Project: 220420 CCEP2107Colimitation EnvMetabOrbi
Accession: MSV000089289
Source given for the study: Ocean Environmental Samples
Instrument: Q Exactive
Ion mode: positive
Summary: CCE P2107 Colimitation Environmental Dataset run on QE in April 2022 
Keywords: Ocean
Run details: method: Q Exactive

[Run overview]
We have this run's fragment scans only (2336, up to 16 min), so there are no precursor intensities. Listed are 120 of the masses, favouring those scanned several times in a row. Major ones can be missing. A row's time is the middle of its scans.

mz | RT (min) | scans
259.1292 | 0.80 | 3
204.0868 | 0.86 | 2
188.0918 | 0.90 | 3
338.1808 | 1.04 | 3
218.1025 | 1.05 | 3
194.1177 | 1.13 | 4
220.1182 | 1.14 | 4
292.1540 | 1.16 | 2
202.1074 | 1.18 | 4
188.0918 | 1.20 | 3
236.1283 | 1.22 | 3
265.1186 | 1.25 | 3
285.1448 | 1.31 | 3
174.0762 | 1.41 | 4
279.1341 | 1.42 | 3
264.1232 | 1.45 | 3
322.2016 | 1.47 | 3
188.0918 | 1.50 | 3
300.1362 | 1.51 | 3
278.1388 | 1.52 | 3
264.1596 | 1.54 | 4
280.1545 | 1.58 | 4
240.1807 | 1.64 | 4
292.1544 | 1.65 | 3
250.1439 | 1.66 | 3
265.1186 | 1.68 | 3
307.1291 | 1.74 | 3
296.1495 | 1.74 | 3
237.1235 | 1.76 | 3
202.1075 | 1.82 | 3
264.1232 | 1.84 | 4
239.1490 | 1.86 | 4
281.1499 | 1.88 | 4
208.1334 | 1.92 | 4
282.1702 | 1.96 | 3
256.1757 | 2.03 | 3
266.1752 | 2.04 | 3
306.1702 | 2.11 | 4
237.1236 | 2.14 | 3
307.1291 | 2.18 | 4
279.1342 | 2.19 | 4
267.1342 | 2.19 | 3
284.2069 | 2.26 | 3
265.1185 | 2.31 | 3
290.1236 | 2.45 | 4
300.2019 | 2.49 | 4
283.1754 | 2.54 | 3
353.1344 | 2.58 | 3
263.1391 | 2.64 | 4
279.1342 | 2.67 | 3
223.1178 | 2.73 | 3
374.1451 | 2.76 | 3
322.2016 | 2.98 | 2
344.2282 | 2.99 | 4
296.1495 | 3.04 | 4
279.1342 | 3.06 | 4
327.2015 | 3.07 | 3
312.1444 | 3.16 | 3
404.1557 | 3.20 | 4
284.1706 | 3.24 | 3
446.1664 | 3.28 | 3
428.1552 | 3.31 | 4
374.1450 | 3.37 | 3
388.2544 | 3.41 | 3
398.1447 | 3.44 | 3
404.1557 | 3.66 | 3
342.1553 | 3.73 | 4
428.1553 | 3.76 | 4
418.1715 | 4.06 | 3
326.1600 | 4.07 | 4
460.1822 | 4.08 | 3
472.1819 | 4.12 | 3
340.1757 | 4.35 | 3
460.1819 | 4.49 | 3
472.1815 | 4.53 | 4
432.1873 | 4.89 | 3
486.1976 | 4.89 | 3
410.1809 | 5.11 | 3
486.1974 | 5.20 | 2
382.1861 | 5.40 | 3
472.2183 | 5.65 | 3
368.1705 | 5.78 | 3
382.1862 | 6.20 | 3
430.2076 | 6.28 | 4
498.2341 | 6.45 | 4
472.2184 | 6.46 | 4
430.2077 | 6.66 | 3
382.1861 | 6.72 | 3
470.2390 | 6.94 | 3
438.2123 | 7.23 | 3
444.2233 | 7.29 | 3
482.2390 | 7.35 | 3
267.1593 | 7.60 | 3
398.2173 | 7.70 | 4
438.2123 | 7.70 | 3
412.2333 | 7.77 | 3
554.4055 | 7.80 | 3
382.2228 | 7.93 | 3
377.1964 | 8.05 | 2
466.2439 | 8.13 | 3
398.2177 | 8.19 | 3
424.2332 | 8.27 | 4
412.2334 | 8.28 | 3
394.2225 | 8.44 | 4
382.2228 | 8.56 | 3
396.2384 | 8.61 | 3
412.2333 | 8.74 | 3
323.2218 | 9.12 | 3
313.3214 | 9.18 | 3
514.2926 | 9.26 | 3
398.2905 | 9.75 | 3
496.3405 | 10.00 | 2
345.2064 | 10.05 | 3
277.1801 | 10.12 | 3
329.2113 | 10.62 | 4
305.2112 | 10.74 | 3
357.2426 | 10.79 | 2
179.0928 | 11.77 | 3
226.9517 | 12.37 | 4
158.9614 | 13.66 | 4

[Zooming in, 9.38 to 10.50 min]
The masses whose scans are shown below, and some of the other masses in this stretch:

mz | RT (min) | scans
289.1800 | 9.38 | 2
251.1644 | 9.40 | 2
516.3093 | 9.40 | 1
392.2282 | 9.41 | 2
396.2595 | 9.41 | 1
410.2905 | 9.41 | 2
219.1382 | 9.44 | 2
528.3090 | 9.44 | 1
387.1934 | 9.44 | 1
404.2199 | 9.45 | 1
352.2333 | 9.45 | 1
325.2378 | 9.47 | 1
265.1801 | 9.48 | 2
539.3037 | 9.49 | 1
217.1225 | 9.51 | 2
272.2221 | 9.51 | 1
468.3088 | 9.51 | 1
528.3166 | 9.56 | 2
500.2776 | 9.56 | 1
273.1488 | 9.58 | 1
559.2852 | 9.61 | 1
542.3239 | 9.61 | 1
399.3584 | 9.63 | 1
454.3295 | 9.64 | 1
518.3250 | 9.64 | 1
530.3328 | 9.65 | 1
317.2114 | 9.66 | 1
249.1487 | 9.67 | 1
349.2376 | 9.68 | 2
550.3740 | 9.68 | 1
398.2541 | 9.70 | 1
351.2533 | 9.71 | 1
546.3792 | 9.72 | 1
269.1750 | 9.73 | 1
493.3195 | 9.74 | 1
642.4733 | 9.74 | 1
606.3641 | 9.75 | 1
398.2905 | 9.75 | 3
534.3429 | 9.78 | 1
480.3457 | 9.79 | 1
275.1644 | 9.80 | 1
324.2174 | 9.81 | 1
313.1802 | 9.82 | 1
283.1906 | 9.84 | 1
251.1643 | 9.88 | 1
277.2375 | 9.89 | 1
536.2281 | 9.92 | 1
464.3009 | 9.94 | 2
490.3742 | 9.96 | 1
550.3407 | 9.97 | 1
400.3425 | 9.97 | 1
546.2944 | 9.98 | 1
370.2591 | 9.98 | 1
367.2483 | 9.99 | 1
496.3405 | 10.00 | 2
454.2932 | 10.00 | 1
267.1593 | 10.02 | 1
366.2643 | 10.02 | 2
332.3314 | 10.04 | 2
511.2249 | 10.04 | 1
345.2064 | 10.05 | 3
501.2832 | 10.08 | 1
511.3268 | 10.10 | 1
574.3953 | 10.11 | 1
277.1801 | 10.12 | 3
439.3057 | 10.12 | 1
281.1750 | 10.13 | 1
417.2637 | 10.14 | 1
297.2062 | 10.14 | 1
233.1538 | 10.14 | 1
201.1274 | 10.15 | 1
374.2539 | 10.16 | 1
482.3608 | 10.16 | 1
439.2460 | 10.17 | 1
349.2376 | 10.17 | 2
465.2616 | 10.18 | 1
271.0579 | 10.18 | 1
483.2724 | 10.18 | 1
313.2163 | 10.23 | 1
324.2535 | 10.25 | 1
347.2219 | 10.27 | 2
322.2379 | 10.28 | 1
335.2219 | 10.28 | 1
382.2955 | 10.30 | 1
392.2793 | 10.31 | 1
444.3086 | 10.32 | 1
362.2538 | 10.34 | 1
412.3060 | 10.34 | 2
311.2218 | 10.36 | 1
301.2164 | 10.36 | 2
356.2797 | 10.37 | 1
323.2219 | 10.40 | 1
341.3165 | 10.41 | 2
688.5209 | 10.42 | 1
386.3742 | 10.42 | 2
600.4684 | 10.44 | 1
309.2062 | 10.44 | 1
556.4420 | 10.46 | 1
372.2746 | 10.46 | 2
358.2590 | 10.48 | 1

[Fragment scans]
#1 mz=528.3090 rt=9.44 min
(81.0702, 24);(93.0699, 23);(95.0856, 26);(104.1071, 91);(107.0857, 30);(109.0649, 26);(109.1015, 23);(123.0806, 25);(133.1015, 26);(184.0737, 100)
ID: Level 3: LPC 19:5 | C27H46NO7P | [M+H]+. The chain is known only by its carbons and double bonds.
Annotated peaks:
  81.0702 C6H9+
  93.0699 C7H9+
  95.0856 C7H11+
  104.1071 C5H14NO+
  107.0857 C8H11+
  109.0649 C7H9O+
  109.1015 C8H13+
  123.0806 C8H11O+
  133.1015 C10H13+
  184.0737 C5H15NO4P+

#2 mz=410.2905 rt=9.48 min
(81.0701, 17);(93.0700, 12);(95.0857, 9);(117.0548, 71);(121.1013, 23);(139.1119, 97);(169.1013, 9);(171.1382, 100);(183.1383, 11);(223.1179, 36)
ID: Best ion formula, uncertain: C23H40NO5+.
Annotated peaks:
  81.0701 C6H9+
  93.0700 C7H9+
  95.0857 C7H11+
  117.0548 C5H9O3+
  121.1013 C9H13+
  139.1119 C9H15O+
  169.1013 C13H13+
  171.1382 C10H19O2+
  183.1383 C11H19O2+

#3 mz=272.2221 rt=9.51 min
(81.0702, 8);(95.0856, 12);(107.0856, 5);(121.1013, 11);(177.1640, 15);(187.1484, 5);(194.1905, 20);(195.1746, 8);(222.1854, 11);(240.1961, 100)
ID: Likely formula C15H29NO3 ([M+H]+, ion C15H30NO3+).
Annotated peaks:
  81.0702 C6H9+
  95.0856 C7H11+
  107.0856 C8H11+
  121.1013 C9H13+
  177.1640 C13H21+
  187.1484 C14H19+
  194.1905 C13H24N+
  195.1746 C13H23O+
  222.1854 C14H24NO+
  240.1961 C14H26NO2+

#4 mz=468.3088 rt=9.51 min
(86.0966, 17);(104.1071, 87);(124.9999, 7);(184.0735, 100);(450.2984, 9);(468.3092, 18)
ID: lysophosphatidylcholine; LPC 14:0; C22H46NO7P; [M+H]+. Branching and the place of the chain on the backbone are not determined.
Annotated peaks:
  86.0966 C5H12N+
  104.1071 C5H14NO+
  124.9999 C2H6O4P+
  184.0735 C5H15NO4P+
  450.2984 C22H45NO6P+
  468.3092 precursor

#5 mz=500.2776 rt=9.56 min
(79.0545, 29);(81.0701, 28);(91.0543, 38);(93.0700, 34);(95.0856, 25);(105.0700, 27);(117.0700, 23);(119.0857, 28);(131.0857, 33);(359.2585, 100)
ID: LPE 20:5, C25H42NO7P, [M+H]+; lysophosphatidylethanolamine by its class-specific fragments.
Annotated peaks:
  79.0545 C6H7+
  81.0701 C6H9+
  91.0543 C7H7+
  93.0700 C7H9+
  95.0856 C7H11+
  105.0700 C8H9+
  117.0700 C9H9+
  119.0857 C9H11+
  131.0857 C10H11+
  359.2585 C23H35O3+

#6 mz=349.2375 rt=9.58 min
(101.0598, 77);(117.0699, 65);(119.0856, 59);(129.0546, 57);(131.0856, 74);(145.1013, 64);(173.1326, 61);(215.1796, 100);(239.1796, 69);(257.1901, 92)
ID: Composition C21H33O4+; not identified further.
Annotated peaks:
  101.0598 C5H9O2+
  117.0699 C9H9+
  119.0856 C9H11+
  129.0546 C6H9O3+
  131.0856 C10H11+
  145.1013 C11H13+
  173.1326 C13H17+
  215.1796 C16H23+
  239.1796 C18H23+
  257.1901 C18H25O+

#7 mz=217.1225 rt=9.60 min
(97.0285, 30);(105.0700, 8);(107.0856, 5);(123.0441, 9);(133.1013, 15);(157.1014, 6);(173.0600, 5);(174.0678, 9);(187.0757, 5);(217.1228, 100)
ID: Composition C14H17O2+; not identified further.
Annotated peaks:
  97.0285 C5H5O2+
  105.0700 C8H9+
  107.0856 C8H11+
  123.0441 C7H7O2+
  133.1013 C10H13+
  157.1014 C12H13+
  173.0600 C11H9O2+
  174.0678 C11H10O2+•
  187.0757 C12H11O2+
  217.1228 precursor

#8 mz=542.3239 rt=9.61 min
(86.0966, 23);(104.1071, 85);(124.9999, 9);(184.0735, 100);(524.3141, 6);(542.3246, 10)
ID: lysophosphatidylcholine; LPC 20:5; C28H48NO7P; [M+H]+.
Annotated peaks:
  86.0966 C5H12N+
  104.1071 C5H14NO+
  124.9999 C2H6O4P+
  184.0735 C5H15NO4P+
  524.3141 C28H47NO6P+
  542.3246 precursor

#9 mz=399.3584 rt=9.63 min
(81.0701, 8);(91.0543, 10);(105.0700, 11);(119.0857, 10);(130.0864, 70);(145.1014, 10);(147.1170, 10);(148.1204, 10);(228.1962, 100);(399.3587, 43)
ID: Likely formula C23H46N2O3 ([M+H]+, ion C23H47N2O3+).
Annotated peaks:
  81.0701 C6H9+
  91.0543 C7H7+
  105.0700 C8H9+
  119.0857 C9H11+
  130.0864 C6H12NO2+
  145.1014 C11H13+
  147.1170 C11H15+
  228.1962 C13H26NO2+
  399.3587 precursor

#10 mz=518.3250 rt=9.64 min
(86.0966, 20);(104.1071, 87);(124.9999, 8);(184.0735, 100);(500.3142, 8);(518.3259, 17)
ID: lysophosphatidylcholine; LPC 18:3; C26H48NO7P; [M+H]+.
Annotated peaks:
  86.0966 C5H12N+
  104.1071 C5H14NO+
  124.9999 C2H6O4P+
  184.0735 C5H15NO4P+
  500.3142 C26H47NO6P+
  518.3259 precursor

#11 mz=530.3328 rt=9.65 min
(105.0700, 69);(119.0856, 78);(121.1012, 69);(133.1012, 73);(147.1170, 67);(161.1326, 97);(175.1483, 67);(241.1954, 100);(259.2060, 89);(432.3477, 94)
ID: Likely formula C27H44O9 ([M+NH4]+, ion C27H48NO9+).
Annotated peaks:
  105.0700 C8H9+
  119.0856 C9H11+
  121.1012 C9H13+
  133.1012 C10H13+
  147.1170 C11H15+
  161.1326 C12H17+
  175.1483 C13H19+
  241.1954 C18H25+
  259.2060 C18H27O+

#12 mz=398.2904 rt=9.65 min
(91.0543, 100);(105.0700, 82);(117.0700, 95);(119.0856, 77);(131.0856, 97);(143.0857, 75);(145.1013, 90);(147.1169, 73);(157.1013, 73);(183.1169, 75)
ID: Composition C22H40NO5+; not identified further.
Annotated peaks:
  91.0543 C7H7+
  105.0700 C8H9+
  117.0700 C9H9+
  119.0856 C9H11+
  131.0856 C10H11+
  143.0857 C11H11+
  145.1013 C11H13+
  147.1169 C11H15+
  157.1013 C12H13+
  183.1169 C14H15+

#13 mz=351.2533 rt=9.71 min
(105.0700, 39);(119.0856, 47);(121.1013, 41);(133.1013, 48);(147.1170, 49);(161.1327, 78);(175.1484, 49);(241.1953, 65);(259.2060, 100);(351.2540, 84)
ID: Composition C21H35O4+; not identified further.
Annotated peaks:
  105.0700 C8H9+
  119.0856 C9H11+
  121.1013 C9H13+
  133.1013 C10H13+
  147.1170 C11H15+
  161.1327 C12H17+
  175.1484 C13H19+
  241.1953 C18H25+
  259.2060 C18H27O+
  351.2540 precursor

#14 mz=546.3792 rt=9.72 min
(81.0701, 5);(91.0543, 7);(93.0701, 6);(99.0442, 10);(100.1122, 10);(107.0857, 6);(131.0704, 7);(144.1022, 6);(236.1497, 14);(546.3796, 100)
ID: LDGTS 22:6, C32H51NO6, [M+H]+; lyso-DGTS or lyso-DGTA betaine lipid by its class-specific fragments.
Annotated peaks:
  81.0701 C6H9+
  91.0543 C7H7+
  93.0701 C7H9+
  99.0442 C5H7O2+
  100.1122 C6H14N+
  107.0857 C8H11+
  131.0704 C6H11O3+
  144.1022 C7H14NO2+
  236.1497 C10H22NO5+
  546.3796 precursor

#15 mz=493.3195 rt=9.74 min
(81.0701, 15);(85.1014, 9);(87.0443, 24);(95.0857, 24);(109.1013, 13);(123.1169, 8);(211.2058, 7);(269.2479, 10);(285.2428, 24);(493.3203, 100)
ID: Tentative formulas, best first: C25H49O7S+ 0.83. If right, neutral C25H48O7S, [M+H]+. Under C25H49O7S+: assigned ions: 285.2428 C17H33O3+, 269.2479 C17H33O2+, 211.2058 C14H27O+, 123.1169 C9H15+, 109.1013 C8H13+, 95.0857 C7H11+, 87.0443 C4H7O2+, 85.1014 C6H13+, 81.0701 C6H9+.

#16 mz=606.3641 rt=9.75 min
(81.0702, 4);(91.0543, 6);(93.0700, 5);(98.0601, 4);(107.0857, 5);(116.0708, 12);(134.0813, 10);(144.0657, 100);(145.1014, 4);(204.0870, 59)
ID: Tentative formulas, best first: C33H52NO9+ 0.82. Under C33H52NO9+: fragment formulas: 204.0870 C8H14NO5+, 145.1014 C11H13+, 107.0857 C8H11+, 93.0700 C7H9+, 91.0543 C7H7+, 81.0702 C6H9+.

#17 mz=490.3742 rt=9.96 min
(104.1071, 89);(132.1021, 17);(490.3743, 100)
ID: [M+H]+ of C26H51NO7; probably LDGCC 16:0, CCCCCCCCCCCCCCCC(=O)OCC(O)COC(OCC[N+](C)(C)C)C(=O)[O-] or a near isomer.
Annotated peaks:
  104.1071 C5H14NO+
  132.1021 C6H14NO2+
  490.3743 precursor

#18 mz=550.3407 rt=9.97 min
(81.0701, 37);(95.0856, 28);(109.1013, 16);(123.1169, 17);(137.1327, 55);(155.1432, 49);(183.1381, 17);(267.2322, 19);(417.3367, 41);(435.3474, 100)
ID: Likely formula C27H48O8S ([M+NH4]+, ion C27H52NO8S+).
Annotated peaks:
  81.0701 C6H9+
  95.0856 C7H11+
  109.1013 C8H13+
  123.1169 C9H15+
  137.1327 C10H17+
  155.1432 C10H19O+
  183.1381 C11H19O2+
  267.2322 C17H31O2+

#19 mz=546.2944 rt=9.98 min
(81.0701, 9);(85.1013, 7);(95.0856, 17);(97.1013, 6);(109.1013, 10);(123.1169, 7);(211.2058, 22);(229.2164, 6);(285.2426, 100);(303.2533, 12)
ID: Tentatively the lipid SQMG 14:0 (C23H44O11S, [M+NH4]+).
Annotated peaks:
  81.0701 C6H9+
  85.1013 C6H13+
  95.0856 C7H11+
  97.1013 C7H13+
  109.1013 C8H13+
  123.1169 C9H15+
  211.2058 C14H27O+
  229.2164 C14H29O2+
  285.2426 C17H33O3+
  303.2533 C17H35O4+

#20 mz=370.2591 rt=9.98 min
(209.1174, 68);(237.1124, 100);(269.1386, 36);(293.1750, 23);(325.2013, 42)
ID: Best ion formula, uncertain: C20H36NO5+.
Annotated peaks:
  209.1174 C12H17O3+
  269.1386 C14H21O5+
  293.1750 C17H25O4+
  325.2013 C18H29O5+

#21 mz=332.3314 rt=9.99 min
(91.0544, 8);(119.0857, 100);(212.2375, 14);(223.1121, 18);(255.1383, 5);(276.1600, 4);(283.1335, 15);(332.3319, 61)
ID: [M]+ of C23H42N; a weak lead is dodecyl-[(4-ethylphenyl)methyl]-dimethylazanium, CCCCCCCCCCCC[N+](C)(C)Cc1ccc(CC)cc1 or something close to it. Class: Benzene and substituted derivatives.
Annotated peaks:
  91.0544 C7H7+
  119.0857 C9H11+
  212.2375 C14H30N+
  332.3319 precursor

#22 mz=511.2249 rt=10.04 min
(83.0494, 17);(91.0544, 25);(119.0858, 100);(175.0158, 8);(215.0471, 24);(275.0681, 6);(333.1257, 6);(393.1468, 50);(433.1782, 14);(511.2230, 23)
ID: Best ion formula, uncertain: C29H36O6P+.
Chance of each structure for C29H35O6P [M+H]+:
  10% CC(C)(c1ccccc1)c1ccc(OP2(=O)OCC(CO)(CO)CO2)c(C(C)(C)c2ccccc2)c1 (in silico)
  90% other
Annotated peaks:
  83.0494 C5H7O+
  91.0544 C7H7+
  119.0858 C9H11+
  175.0158 C6H8O4P+
  215.0471 C9H12O4P+
  275.0681 C11H16O6P+
  333.1257 C18H22O4P+
  393.1468 C20H26O6P+
  433.1782 C23H30O6P+
  511.2230 precursor

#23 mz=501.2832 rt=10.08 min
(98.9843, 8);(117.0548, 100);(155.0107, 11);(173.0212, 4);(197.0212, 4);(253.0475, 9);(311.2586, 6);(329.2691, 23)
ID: Tentatively the lipid LPG 16:0;O (C22H45O10P, [M+H]+).
Annotated peaks:
  98.9843 H4O4P+
  117.0548 C5H9O3+
  155.0107 C3H8O5P+
  173.0212 C3H10O6P+
  197.0212 C5H10O6P+
  253.0475 C8H14O7P+
  311.2586 C19H35O3+
  329.2691 C19H37O4+

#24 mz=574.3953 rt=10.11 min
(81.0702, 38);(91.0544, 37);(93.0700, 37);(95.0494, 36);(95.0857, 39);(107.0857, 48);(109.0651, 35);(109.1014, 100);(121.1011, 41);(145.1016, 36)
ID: Best ion formula, uncertain: C30H56NO9+.
Annotated peaks:
  81.0702 C6H9+
  91.0544 C7H7+
  93.0700 C7H9+
  95.0494 C6H7O+
  95.0857 C7H11+
  107.0857 C8H11+
  109.0651 C7H9O+
  109.1014 C8H13+
  121.1011 C9H13+
  145.1016 C11H13+

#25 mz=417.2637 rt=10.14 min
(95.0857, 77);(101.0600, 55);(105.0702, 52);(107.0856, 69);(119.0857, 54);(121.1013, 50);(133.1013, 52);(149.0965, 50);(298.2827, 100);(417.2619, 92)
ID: Composition C25H37O5+; not identified further.
Annotated peaks:
  95.0857 C7H11+
  101.0600 C5H9O2+
  105.0702 C8H9+
  107.0856 C8H11+
  119.0857 C9H11+
  121.1013 C9H13+
  133.1013 C10H13+
  149.0965 C10H13O+
  417.2619 precursor

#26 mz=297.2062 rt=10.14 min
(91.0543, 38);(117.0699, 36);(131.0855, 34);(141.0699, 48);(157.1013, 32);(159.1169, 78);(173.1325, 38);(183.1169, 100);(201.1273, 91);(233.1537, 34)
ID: Likely formula C17H28O4 ([M+H]+, ion C17H29O4+).
Chance of each structure for C17H28O4 [M+H]+:
  15% COC(=O)CCCC=CCC=CCC=CCC(OC)OC (in silico)
  85% other
Annotated peaks:
  91.0543 C7H7+
  117.0699 C9H9+
  131.0855 C10H11+
  141.0699 C11H9+
  157.1013 C12H13+
  159.1169 C12H15+
  183.1169 C14H15+
  201.1273 C14H17O+
  233.1537 C15H21O2+

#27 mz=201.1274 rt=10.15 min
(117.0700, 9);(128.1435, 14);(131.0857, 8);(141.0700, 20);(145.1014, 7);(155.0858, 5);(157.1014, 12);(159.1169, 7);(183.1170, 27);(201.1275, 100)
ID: Neutral losses: H2O to 183.1170, C2H2O to 159.1169, C2H6O to 155.0858. Fragments with one fitting formula: 159.1169 C12H15+, 157.1014 C12H13+, 155.0858 C12H11+, 145.1014 C11H13+, 141.0700 C11H9+, 131.0857 C10H11+, 128.1435 C8H18N+, 117.0700 C9H9+.

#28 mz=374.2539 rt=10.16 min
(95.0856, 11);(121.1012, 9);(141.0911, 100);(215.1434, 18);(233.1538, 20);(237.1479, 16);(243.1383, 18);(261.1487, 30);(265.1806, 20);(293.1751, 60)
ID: Likely formula C19H32O6 ([M+NH4]+, ion C19H36NO6+).
Annotated peaks:
  95.0856 C7H11+
  121.1012 C9H13+
  141.0911 C8H13O2+
  243.1383 C16H19O2+
  261.1487 C16H21O3+
  265.1806 C16H25O3+
  293.1751 C17H25O4+

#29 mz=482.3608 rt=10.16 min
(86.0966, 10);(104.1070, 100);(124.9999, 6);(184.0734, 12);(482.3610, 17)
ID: Probably LPC O-16:0, C24H52NO6P, as [M+H]+.
Annotated peaks:
  86.0966 C5H12N+
  104.1070 C5H14NO+
  124.9999 C2H6O4P+
  184.0734 C5H15NO4P+
  482.3610 precursor

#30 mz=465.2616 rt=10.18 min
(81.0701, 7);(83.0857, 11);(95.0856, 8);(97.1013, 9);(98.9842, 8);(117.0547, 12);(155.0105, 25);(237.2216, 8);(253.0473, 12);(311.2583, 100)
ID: Best ion formula, uncertain: C22H42O8P+.
Annotated peaks:
  81.0701 C6H9+
  83.0857 C6H11+
  95.0856 C7H11+
  97.1013 C7H13+
  98.9842 H4O4P+
  117.0547 C5H9O3+
  155.0105 C3H8O5P+
  237.2216 C16H29O+
  253.0473 C8H14O7P+
  311.2583 C19H35O3+

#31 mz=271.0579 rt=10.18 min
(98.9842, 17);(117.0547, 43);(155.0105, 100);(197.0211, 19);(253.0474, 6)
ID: Tentative formulas, best first: C8H16O8P+ 0.71; C13H12NaO5+ 0.25. If right, neutral C8H15O8P, [M+H]+. Under C8H16O8P+: assigned product ions: 253.0474 C8H14O7P+, 197.0211 C5H10O6P+, 155.0105 C3H8O5P+, 117.0547 C5H9O3+, 98.9842 H4O4P+.

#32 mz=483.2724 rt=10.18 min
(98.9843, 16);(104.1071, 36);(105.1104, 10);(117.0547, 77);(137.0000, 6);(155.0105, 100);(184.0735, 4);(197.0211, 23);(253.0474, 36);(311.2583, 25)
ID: Probably LPG 16:1, C22H43O9P, as [M+H]+.
Annotated peaks:
  98.9843 H4O4P+
  117.0547 C5H9O3+
  137.0000 C3H6O4P+
  155.0105 C3H8O5P+
  197.0211 C5H10O6P+
  253.0474 C8H14O7P+
  311.2583 C19H35O3+

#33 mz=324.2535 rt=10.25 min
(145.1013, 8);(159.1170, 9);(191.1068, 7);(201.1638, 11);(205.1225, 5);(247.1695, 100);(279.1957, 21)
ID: Likely formula C19H30O3 ([M+NH4]+, ion C19H34NO3+).
Annotated peaks:
  145.1013 C11H13+
  159.1170 C12H15+
  247.1695 C16H23O2+
  279.1957 C17H27O3+

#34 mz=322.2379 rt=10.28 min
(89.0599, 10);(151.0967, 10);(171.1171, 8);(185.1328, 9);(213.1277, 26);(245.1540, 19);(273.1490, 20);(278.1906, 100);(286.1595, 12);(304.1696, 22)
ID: Likely formula C19H28O3 ([M+NH4]+, ion C19H32NO3+). Much of the strong signal is not assigned to this ion.

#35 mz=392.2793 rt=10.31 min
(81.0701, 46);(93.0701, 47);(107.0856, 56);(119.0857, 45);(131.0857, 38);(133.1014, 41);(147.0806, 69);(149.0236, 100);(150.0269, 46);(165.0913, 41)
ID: Likely formula C23H34O4 ([M+NH4]+, ion C23H38NO4+).
Annotated peaks:
  81.0701 C6H9+
  93.0701 C7H9+
  107.0856 C8H11+
  119.0857 C9H11+
  131.0857 C10H11+
  133.1014 C10H13+
  147.0806 C10H11O+
  149.0236 C8H5O3+
  165.0913 C10H13O2+

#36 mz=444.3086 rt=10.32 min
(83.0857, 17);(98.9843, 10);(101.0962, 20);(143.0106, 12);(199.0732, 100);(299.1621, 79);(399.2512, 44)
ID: Likely formula C20H43O7P ([M+NH4]+, ion C20H47NO7P+).
Chance of each structure for C20H43O7P [M+NH4]+:
  10% CCCCCCOCCOP(=O)(OCCOCCCC)OCCOCCCC (in silico)
  90% other
Annotated peaks:
  83.0857 C6H11+
  98.9843 H4O4P+
  101.0962 C6H13O+
  143.0106 C2H8O5P+
  199.0732 C6H16O5P+
  299.1621 C12H28O6P+
  399.2512 C18H40O7P+

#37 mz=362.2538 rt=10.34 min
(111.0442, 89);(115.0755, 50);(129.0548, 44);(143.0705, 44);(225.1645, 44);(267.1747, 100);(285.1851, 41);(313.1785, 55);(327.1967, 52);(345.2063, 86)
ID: Likely formula C18H32O6 ([M+NH4]+, ion C18H36NO6+).
Annotated peaks:
  111.0442 C6H7O2+
  115.0755 C6H11O2+
  129.0548 C6H9O3+
  143.0705 C7H11O3+

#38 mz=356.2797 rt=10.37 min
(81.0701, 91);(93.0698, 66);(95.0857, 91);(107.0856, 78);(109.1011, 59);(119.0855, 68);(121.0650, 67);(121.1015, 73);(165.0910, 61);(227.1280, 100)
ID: Best ion formula, uncertain: C20H38NO4+.
Annotated peaks:
  81.0701 C6H9+
  93.0698 C7H9+
  95.0857 C7H11+
  107.0856 C8H11+
  109.1011 C8H13+
  119.0855 C9H11+
  121.0650 C8H9O+
  121.1015 C9H13+
  165.0910 C10H13O2+
  227.1280 C12H19O4+

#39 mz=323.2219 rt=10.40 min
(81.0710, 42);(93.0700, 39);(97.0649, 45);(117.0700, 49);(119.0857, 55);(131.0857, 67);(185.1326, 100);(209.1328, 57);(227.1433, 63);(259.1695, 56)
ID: Likely formula C19H30O4 ([M+H]+, ion C19H31O4+).
Annotated peaks:
  93.0700 C7H9+
  97.0649 C6H9O+
  117.0700 C9H9+
  119.0857 C9H11+
  131.0857 C10H11+
  209.1328 C16H17+
  227.1433 C16H19O+
  259.1695 C17H23O2+

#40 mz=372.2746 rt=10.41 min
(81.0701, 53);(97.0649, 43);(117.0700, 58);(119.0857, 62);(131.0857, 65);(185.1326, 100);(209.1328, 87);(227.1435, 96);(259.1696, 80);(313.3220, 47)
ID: Likely formula C20H37NO5 ([M+H]+, ion C20H38NO5+). This scan alone may not settle the call.
Chance of each structure for C20H37NO5 [M+H]+:
  12% 5-methoxy-5-oxo-4-(tetradecanoylamino)pentanoic acid, CCCCCCCCCCCCCC(=O)NC(CCC(=O)O)C(=O)OC
  6% 2-(pentadecanoylamino)pentanedioic acid, CCCCCCCCCCCCCCC(=O)NC(CCC(=O)O)C(=O)O (in silico)
  82% other
Annotated peaks:
  81.0701 C6H9+
  97.0649 C6H9O+
  117.0700 C9H9+
  119.0857 C9H11+
  131.0857 C10H11+
  185.1326 C14H17+
  259.1696 C17H23O2+

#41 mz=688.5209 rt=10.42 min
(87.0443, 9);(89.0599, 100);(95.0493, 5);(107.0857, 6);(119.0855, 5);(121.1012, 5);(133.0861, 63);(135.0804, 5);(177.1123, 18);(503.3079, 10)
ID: Likely formula C34H70O12 ([M+NH4]+, ion C34H74NO12+). Class: Organooxygen compounds.
Chance of each structure for C34H70O12 [M+NH4]+:
  19% CCCCCCCCCCCCOCCOCCOCCOCCOCCOCCOCCOCCOCCOCCOCCO
  81% other
Annotated peaks:
  87.0443 C4H7O2+
  89.0599 C4H9O2+
  95.0493 C6H7O+
  107.0857 C8H11+
  119.0855 C9H11+
  121.1012 C9H13+
  133.0861 C6H13O3+
  135.0804 C9H11O+
  177.1123 C8H17O4+
  503.3079 C22H47O12+

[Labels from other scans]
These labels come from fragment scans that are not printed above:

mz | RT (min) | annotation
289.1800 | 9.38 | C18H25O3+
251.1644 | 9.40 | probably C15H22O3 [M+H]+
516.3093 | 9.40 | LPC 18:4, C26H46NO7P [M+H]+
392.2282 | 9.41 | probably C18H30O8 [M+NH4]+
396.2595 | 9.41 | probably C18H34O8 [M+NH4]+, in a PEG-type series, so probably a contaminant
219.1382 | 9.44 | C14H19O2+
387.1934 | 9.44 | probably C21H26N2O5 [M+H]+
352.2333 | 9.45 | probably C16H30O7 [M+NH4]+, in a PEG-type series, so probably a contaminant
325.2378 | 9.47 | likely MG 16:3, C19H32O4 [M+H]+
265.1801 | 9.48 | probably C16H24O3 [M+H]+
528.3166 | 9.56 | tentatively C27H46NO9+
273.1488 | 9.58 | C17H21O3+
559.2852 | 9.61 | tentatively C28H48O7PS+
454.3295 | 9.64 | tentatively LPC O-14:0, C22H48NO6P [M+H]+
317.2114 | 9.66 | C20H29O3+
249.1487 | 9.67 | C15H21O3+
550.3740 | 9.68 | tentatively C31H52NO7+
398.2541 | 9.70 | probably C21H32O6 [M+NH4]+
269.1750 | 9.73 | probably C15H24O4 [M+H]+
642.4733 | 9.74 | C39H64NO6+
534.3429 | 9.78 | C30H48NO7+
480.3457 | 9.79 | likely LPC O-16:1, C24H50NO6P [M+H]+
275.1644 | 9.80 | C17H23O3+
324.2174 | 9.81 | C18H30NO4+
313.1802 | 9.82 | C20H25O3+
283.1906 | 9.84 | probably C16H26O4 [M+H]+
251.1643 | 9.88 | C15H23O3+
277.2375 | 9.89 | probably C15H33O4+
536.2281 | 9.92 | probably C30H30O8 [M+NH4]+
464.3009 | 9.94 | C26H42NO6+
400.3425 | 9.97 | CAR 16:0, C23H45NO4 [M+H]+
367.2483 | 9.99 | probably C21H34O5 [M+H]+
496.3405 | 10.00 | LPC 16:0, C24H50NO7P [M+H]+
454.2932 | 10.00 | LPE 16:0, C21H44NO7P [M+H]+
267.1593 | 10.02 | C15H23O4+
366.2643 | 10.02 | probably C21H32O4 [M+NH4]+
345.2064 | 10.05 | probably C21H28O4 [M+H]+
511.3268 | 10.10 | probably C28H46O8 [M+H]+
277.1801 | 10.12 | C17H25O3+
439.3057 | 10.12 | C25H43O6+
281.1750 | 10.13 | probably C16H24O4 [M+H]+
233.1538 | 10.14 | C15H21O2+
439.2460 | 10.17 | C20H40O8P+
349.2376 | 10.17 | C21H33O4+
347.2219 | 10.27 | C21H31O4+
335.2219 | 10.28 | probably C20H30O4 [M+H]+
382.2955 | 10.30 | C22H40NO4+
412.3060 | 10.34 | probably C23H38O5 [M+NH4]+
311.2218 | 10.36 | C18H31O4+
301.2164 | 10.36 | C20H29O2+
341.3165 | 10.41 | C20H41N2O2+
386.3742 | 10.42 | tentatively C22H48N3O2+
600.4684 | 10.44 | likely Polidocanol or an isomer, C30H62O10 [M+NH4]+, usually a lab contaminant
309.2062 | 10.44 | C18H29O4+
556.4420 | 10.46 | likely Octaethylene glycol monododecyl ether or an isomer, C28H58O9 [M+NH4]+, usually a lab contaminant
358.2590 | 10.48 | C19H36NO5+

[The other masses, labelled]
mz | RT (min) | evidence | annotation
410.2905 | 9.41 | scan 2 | tentatively C23H40NO5+
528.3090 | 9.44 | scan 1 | LPC 19:5, C27H46NO7P [M+H]+
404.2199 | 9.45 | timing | probably [M+NH4]+ of the molecule that gives 387.1934 (C21H26N2O5)
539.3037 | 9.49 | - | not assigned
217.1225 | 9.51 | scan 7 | C14H17O2+
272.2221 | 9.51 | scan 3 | probably C15H29NO3 [M+H]+
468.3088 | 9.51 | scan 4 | LPC 14:0, C22H46NO7P [M+H]+
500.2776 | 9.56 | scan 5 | LPE 20:5, C25H42NO7P [M+H]+
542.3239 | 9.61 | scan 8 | LPC 20:5, C28H48NO7P [M+H]+
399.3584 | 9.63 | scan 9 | probably C23H46N2O3 [M+H]+
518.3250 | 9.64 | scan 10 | LPC 18:3, C26H48NO7P [M+H]+
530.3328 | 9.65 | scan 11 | probably C27H44O9 [M+NH4]+
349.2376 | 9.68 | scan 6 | C21H33O4+
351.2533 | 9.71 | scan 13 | C21H35O4+
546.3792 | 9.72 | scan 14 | LDGTS 22:6, C32H51NO6 [M+H]+
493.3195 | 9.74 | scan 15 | not assigned
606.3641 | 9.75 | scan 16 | not assigned
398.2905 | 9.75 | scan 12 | C22H40NO5+
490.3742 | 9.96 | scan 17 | likely LDGCC 16:0 or an isomer, C26H51NO7 [M+H]+
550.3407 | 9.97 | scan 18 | probably C27H48O8S [M+NH4]+
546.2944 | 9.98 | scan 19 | tentatively SQMG 14:0, C23H44O11S [M+NH4]+
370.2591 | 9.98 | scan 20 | tentatively C20H36NO5+
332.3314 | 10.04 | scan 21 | tentatively dodecyl-[(4-ethylphenyl)methyl]-dimethylazanium or an isomer, C23H42N [M]+, usually a lab contaminant
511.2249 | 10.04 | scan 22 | tentatively C29H36O6P+
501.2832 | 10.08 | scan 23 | tentatively LPG 16:0;O, C22H45O10P [M+H]+
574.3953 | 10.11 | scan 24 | tentatively C30H56NO9+
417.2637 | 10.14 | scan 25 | C25H37O5+
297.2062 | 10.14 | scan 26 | probably C17H28O4 [M+H]+
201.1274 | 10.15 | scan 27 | not assigned
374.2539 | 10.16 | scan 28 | probably C19H32O6 [M+NH4]+
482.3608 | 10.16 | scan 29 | likely LPC O-16:0, C24H52NO6P [M+H]+
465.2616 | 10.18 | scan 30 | tentatively C22H42O8P+
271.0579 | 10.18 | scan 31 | not assigned
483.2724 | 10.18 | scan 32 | likely LPG 16:1, C22H43O9P [M+H]+
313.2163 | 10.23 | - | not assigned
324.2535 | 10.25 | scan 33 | probably C19H30O3 [M+NH4]+
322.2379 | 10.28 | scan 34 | probably C19H28O3 [M+NH4]+ (the spectrum may be mixed)
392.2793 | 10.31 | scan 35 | probably C23H34O4 [M+NH4]+
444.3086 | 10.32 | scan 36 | probably C20H43O7P [M+NH4]+
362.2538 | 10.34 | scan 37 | probably C18H32O6 [M+NH4]+
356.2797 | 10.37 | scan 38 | tentatively C20H38NO4+
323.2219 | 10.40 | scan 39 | probably C19H30O4 [M+H]+
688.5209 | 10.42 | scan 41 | probably C34H70O12 [M+NH4]+, in a PEG-type series, so probably a contaminant
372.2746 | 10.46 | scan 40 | probably C20H37NO5 [M+H]+

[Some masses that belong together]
- At 9.44 min, 2 masses probably come from one molecule, C21H26N2O5: 387.1934 [M+H]+ and 404.2199 [M+NH4]+.